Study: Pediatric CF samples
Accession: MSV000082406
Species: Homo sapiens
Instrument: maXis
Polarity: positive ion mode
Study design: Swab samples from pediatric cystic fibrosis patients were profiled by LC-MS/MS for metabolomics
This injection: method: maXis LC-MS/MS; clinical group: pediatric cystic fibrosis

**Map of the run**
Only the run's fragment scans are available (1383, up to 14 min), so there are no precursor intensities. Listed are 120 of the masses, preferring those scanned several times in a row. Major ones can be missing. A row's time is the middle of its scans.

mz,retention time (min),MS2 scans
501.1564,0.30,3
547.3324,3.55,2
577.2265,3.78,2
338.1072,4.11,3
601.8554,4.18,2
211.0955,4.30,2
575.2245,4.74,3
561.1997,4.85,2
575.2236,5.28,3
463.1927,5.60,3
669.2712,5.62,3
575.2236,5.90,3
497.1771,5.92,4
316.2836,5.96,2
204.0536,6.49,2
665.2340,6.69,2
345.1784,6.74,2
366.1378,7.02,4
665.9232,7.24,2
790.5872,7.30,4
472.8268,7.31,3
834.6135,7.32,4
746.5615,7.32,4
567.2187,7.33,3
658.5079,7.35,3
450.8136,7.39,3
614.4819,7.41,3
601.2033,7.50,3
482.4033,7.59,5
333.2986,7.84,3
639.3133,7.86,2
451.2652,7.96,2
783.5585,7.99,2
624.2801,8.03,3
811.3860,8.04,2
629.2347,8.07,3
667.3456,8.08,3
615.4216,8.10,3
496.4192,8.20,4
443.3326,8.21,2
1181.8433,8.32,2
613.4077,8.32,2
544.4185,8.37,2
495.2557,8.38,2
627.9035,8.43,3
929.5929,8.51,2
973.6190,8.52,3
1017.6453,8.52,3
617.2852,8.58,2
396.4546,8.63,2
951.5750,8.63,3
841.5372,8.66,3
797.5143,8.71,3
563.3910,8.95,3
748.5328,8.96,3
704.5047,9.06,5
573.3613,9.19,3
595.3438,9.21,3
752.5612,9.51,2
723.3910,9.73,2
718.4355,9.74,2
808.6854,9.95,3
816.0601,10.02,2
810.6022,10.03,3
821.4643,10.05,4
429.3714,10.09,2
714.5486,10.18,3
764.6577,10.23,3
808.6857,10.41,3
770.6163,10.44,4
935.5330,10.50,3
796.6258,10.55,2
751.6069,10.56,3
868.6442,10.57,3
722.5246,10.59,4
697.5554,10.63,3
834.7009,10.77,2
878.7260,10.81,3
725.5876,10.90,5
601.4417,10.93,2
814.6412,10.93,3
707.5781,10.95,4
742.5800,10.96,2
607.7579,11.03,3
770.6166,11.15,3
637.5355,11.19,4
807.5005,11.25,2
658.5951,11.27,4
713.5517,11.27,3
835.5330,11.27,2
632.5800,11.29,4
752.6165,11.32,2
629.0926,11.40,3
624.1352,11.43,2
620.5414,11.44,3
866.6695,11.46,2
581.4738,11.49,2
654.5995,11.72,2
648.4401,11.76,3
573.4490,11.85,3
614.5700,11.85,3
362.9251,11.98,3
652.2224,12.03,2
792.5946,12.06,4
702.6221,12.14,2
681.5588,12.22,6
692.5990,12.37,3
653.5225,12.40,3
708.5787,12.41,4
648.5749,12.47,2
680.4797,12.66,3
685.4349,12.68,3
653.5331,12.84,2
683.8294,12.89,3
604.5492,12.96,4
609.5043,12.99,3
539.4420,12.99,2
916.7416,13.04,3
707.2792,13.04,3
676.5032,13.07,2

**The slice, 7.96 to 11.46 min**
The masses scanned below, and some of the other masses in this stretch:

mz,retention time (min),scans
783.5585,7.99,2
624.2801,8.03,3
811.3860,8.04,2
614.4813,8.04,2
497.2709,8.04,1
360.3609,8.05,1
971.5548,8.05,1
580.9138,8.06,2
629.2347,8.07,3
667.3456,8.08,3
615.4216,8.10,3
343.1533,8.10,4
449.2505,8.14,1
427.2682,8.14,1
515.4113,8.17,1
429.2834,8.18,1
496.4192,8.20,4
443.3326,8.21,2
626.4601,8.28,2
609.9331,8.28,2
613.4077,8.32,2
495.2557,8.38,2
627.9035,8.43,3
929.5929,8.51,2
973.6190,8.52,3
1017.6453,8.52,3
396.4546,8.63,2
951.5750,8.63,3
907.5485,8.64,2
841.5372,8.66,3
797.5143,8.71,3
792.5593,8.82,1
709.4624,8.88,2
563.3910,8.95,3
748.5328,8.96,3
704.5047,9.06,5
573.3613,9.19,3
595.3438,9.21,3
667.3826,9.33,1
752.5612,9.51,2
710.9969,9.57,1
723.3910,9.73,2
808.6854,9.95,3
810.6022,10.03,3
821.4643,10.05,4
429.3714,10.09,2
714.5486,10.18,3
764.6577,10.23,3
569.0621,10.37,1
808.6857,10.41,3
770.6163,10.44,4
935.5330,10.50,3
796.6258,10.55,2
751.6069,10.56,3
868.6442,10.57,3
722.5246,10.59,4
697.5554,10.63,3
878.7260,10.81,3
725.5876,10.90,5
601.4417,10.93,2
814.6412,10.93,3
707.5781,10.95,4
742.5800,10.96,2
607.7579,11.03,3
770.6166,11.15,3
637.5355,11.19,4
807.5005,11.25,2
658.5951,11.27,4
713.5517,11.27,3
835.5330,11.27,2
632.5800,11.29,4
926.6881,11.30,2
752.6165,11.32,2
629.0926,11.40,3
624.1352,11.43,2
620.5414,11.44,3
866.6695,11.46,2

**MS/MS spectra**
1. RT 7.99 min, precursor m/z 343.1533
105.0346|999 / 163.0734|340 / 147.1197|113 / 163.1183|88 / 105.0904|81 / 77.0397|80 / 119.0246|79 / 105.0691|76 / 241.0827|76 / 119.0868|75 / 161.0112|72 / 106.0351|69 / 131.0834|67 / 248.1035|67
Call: Tentatively Di(propylene glycol) dibenzoate, CC(COCC(C)OC(=O)c1ccccc1)OC(=O)c1ccccc1 (C20H22O5, [M+H]+).

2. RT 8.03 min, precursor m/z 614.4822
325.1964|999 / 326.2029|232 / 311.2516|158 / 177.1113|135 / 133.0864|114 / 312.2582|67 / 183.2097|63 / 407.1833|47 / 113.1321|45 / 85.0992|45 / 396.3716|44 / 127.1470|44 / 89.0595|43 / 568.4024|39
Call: Best ion formula, uncertain: C31H68NO10+. A better scan would help confirm this.

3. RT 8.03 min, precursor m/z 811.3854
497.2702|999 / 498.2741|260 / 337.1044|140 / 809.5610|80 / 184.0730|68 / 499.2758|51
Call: Ion C42H60NaO14+, likely [M+Na]+ of C42H60O14; structure open. (p = 0.77).
Peaks: 497.2702: C24H42NaO9+

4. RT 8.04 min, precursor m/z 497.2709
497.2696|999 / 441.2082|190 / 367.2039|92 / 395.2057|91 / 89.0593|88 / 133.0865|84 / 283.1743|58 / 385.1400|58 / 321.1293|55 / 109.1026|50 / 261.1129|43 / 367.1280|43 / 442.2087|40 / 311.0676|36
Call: The ion is C24H42NaO9+. Another ion of the same compound would help confirm this.

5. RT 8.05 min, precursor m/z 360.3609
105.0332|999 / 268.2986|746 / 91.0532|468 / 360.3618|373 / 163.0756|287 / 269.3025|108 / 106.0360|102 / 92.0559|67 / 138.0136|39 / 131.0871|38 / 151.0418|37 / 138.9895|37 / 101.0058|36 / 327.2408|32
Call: The ion is C25H46N+.

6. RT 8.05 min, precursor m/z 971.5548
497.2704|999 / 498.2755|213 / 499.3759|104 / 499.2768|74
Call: Ion C48H84NaO18+, likely [2M+Na]+ of C24H42O9; structure open. Another ion of the same compound would help confirm this. (p = 0.86)

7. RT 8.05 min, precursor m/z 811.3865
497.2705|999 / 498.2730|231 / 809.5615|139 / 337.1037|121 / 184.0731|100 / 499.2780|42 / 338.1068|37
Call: Ion C42H60NaO14+, likely [M+Na]+ of C42H60O14; structure open. (p = 0.75).
Peaks: 337.1037: C18H18NaO5+

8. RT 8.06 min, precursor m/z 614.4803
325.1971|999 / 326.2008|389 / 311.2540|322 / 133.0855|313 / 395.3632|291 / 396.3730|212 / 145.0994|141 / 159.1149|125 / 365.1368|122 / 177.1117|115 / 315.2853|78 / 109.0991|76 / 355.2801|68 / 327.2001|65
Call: Best ion formula, uncertain: C31H68NO10+. A better scan would help confirm this.

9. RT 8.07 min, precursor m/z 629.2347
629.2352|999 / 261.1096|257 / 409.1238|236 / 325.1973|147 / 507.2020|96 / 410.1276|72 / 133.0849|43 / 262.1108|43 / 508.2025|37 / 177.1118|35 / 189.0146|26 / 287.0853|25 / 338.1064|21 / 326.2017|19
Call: Best ion formula, uncertain: C34H38NaO10+. (p = 0.65).
Peaks: 189.0146: C8H6NaO4+ | 261.1096: C13H18NaO4+ | 409.1238: C21H22NaO7+ | 507.2020: C29H31O8+ | 629.2352: C34H38NaO10+ precursor

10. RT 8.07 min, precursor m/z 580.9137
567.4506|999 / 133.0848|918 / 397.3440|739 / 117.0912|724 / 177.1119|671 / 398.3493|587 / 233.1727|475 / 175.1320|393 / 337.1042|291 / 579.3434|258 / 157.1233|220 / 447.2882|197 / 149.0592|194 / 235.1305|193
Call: Low-mass fragments fit 117.0912 C6H13O2+. Formula: undetermined. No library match.

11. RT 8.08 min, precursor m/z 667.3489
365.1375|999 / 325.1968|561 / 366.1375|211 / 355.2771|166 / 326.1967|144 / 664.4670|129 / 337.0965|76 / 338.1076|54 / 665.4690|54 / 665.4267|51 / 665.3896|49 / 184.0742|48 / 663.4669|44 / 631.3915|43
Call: Formula only (level 4): C37H43FN8O3, [M+H]+.
Peaks: 338.1076: C22H13FN3+ | 355.2771: C25H36F+ | 365.1375: C23H17N4O+ | 366.1375: C24H17FN3+

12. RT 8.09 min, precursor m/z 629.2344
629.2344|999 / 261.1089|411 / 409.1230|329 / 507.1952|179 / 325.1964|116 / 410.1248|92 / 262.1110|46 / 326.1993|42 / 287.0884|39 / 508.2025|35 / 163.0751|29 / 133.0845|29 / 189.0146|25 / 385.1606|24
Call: Best ion formula, uncertain: C34H38NaO10+. (p = 0.65).
Peaks: 163.0751: C10H11O2+ | 189.0146: C8H6NaO4+ | 261.1089: C13H18NaO4+ | 287.0884: C14H16NaO5+ | 385.1606: C20H26NaO6+ | 409.1230: C21H22NaO7+ | 507.1952: C27H32NaO8+ | 629.2344: C34H38NaO10+ precursor

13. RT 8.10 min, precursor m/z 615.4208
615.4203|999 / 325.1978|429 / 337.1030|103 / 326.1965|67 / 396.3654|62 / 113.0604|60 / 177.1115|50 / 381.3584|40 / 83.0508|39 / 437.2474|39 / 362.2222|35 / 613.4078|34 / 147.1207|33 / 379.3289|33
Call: Best ion formula, uncertain: C35H60NaO7+. A better scan would help confirm this. (p = 0.80).
Peaks: 325.1978: C16H30NaO5+ | 437.2474: C22H38NaO7+ | 615.4203: C35H60NaO7+ precursor

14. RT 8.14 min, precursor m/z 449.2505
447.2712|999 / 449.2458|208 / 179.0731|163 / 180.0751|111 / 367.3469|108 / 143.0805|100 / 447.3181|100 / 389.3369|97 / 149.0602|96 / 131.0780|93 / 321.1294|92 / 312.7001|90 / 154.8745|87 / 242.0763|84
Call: Best ion formula, uncertain: C23H38NaO7+. Another ion of the same compound would help confirm this. Some main peaks are unassigned, so the spectrum may be mixed.

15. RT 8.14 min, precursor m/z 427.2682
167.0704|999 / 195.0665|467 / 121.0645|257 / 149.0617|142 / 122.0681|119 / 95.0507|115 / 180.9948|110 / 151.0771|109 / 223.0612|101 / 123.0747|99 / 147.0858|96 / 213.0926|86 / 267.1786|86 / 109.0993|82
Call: Best ion formula, uncertain: C23H39O7+. (p = 0.85).
Chance of each structure for C23H38O7 [M+H]+: CC(C)(C)OC(=O)C1OC2(CCCC2)OC1(C(=O)OC(C)(C)C)C1(O)CCCCC1, p=8% | 2-glyceryl-prostaglandin H2, CCCCCC(O)C=CC1C2CC(OO2)C1CC=CCCCC(=O)OC(CO)CO, p=5% | none of these, p=87%
Peaks: 121.0645: C8H9O+ | 167.0704: C9H11O3+ | 267.1786: C12H27O6+

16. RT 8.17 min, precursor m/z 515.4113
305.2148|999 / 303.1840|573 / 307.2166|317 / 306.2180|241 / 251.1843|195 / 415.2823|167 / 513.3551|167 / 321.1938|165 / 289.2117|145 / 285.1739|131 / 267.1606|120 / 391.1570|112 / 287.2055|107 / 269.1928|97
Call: Best ion formula, uncertain: C30H59O4S+.

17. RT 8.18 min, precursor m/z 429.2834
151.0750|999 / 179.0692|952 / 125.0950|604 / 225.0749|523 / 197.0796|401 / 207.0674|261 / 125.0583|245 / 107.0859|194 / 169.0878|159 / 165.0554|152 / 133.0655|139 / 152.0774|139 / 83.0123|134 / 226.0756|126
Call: Ion C23H41O7+, likely [M+H]+ of C23H40O7; structure open. (p = 0.83).
Peaks: 83.0123: C4H3O2+ | 107.0859: C8H11+ | 125.0950: C8H13O+ | 151.0750: C9H11O2+ | 179.0692: C10H11O3+ | 197.0796: C10H13O4+ | 225.0749: C11H13O5+

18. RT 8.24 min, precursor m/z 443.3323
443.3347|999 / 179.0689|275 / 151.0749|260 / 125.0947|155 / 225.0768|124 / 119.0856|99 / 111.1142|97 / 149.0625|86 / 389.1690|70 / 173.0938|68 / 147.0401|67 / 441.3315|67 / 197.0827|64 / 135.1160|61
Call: Low-mass fragments fit 135.1160 C10H15+, 119.0856 C9H11+. Formula: undetermined. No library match.

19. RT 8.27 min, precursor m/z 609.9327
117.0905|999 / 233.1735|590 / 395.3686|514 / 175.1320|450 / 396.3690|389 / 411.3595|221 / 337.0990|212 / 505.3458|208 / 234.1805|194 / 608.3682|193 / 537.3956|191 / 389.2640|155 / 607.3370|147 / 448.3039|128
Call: Formula: undetermined. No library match.

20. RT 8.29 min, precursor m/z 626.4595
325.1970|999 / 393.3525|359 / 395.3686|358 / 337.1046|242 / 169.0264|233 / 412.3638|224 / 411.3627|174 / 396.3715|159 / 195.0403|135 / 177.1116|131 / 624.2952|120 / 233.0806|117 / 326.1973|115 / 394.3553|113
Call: Best ion formula, uncertain: C35H64NO8+. A better scan would help confirm this.

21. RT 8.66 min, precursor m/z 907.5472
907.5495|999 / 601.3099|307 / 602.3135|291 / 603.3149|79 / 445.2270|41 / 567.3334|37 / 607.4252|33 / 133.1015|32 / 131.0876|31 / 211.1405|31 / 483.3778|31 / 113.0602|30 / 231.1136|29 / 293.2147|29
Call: Low-mass fragments fit 133.1015 C10H13+, 113.0602 C6H9O2+. Formula: undetermined. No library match.

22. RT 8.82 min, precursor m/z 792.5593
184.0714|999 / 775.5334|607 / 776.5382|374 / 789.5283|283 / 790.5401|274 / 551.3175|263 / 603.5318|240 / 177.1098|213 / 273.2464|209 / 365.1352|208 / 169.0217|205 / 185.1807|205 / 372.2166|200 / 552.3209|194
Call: Mass differences fit NH3 to 775.5334. Formula: undetermined. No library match.

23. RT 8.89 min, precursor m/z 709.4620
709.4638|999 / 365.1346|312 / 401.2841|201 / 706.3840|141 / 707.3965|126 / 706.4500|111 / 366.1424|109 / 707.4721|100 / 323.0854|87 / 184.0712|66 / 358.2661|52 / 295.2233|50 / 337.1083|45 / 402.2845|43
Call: Formula: undetermined. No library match.

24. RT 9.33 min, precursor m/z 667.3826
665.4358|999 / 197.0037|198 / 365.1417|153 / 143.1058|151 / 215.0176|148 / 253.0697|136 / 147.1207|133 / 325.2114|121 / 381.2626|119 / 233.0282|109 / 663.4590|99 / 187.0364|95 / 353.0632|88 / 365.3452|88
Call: Best ion formula, uncertain: C37H56NaO9+. A better scan would help confirm this.

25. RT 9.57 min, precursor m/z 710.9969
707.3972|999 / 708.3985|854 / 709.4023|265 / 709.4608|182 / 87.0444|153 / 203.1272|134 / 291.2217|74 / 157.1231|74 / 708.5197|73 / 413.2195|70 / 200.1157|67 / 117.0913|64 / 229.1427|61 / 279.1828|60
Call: Low-mass fragments fit 117.0913 C6H13O2+, 87.0444 C4H7O2+. Formula: undetermined. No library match.

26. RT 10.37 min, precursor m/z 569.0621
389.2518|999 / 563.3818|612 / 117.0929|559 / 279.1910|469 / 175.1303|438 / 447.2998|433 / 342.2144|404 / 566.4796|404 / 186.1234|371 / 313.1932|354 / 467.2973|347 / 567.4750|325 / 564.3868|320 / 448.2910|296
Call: Formula: undetermined. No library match.

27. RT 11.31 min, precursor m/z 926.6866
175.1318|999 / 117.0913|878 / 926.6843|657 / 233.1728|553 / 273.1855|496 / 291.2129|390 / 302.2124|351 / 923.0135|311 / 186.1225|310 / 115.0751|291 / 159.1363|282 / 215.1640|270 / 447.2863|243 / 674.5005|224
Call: Low-mass fragments fit 117.0913 C6H13O2+, 115.0751 C6H11O2+. Formula: undetermined. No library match.

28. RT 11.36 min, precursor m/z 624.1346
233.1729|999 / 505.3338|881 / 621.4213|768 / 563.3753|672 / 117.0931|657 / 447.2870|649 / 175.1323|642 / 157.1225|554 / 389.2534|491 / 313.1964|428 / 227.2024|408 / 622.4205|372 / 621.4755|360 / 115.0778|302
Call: Low-mass fragments fit 157.1225 C9H17O2+. Formula: undetermined. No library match.

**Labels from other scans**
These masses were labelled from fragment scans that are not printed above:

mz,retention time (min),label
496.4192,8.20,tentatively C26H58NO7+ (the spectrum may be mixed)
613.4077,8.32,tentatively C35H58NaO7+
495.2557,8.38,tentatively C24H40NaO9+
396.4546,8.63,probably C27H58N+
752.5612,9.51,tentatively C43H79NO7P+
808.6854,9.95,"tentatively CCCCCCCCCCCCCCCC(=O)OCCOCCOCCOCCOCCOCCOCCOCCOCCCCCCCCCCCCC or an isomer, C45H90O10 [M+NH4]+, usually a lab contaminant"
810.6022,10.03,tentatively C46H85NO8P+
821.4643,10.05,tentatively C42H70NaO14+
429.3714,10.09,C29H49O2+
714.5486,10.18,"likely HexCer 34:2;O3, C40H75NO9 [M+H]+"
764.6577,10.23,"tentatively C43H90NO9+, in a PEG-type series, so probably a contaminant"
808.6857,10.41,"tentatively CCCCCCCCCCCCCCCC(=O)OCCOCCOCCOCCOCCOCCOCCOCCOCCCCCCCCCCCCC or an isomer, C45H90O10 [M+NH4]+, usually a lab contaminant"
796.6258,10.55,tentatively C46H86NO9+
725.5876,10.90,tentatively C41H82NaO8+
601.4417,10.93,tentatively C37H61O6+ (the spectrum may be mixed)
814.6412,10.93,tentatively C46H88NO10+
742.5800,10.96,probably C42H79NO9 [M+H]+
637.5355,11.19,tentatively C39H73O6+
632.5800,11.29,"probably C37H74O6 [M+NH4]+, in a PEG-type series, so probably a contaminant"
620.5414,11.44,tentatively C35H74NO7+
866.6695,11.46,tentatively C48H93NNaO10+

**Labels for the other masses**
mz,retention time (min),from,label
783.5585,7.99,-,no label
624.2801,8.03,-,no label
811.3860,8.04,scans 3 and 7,probably C42H60O14 [M+Na]+
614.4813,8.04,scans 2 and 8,tentatively C31H68NO10+
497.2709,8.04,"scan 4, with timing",probably [M+Na]+ of the molecule that gives 971.5548 (C24H42O9)
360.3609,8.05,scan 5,probably C25H46N+
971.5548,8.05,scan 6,probably C24H42O9 [2M+Na]+
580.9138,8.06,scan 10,no label
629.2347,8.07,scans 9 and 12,tentatively C34H38NaO10+
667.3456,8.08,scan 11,probably C37H43FN8O3 [M+H]+
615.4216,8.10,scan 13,tentatively C35H60NaO7+
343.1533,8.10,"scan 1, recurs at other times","tentatively Di(propylene glycol) dibenzoate, C20H22O5 [M+H]+, usually a lab contaminant (perhaps background, or a peak's tail)"
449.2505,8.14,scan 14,tentatively C23H38NaO7+ (the spectrum may be mixed)
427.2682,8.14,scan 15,tentatively C23H39O7+
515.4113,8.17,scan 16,tentatively C30H59O4S+
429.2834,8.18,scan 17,probably C23H40O7 [M+H]+
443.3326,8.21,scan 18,no label
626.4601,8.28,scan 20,tentatively C35H64NO8+
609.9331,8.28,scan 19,no label
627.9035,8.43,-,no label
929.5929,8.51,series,"likely a PEG-type polymer or detergent, in a series with steps of C2H4O"
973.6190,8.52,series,"likely a PEG-type polymer or detergent, in a series with steps of C2H4O"
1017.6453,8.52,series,"likely a PEG-type polymer or detergent, in a series with steps of C2H4O"
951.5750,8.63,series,"likely a PEG-type polymer or detergent, in a series with steps of C2H4O"
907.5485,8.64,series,"likely a PEG-type polymer or detergent, in a series with steps of C2H4O"
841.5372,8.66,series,"likely a PEG-type polymer or detergent, in a series with steps of C2H4O"
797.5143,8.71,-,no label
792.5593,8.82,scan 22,no label
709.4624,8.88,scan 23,no label
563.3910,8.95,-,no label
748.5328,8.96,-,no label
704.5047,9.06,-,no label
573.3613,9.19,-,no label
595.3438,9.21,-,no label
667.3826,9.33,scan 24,tentatively C37H56NaO9+
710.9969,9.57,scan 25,no label
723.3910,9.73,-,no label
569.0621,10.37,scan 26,no label
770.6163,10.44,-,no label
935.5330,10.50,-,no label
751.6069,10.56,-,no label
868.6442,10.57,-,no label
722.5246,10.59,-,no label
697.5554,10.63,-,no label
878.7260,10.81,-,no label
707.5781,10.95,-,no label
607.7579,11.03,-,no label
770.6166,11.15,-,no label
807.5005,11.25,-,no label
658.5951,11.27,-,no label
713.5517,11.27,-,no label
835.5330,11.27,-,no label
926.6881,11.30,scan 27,no label
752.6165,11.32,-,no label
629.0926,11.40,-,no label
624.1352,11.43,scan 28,no label

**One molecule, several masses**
- At 8.05 min, 2 masses probably come from one molecule, C24H42O9: 971.5548 [2M+Na]+ and 497.2709 [M+Na]+.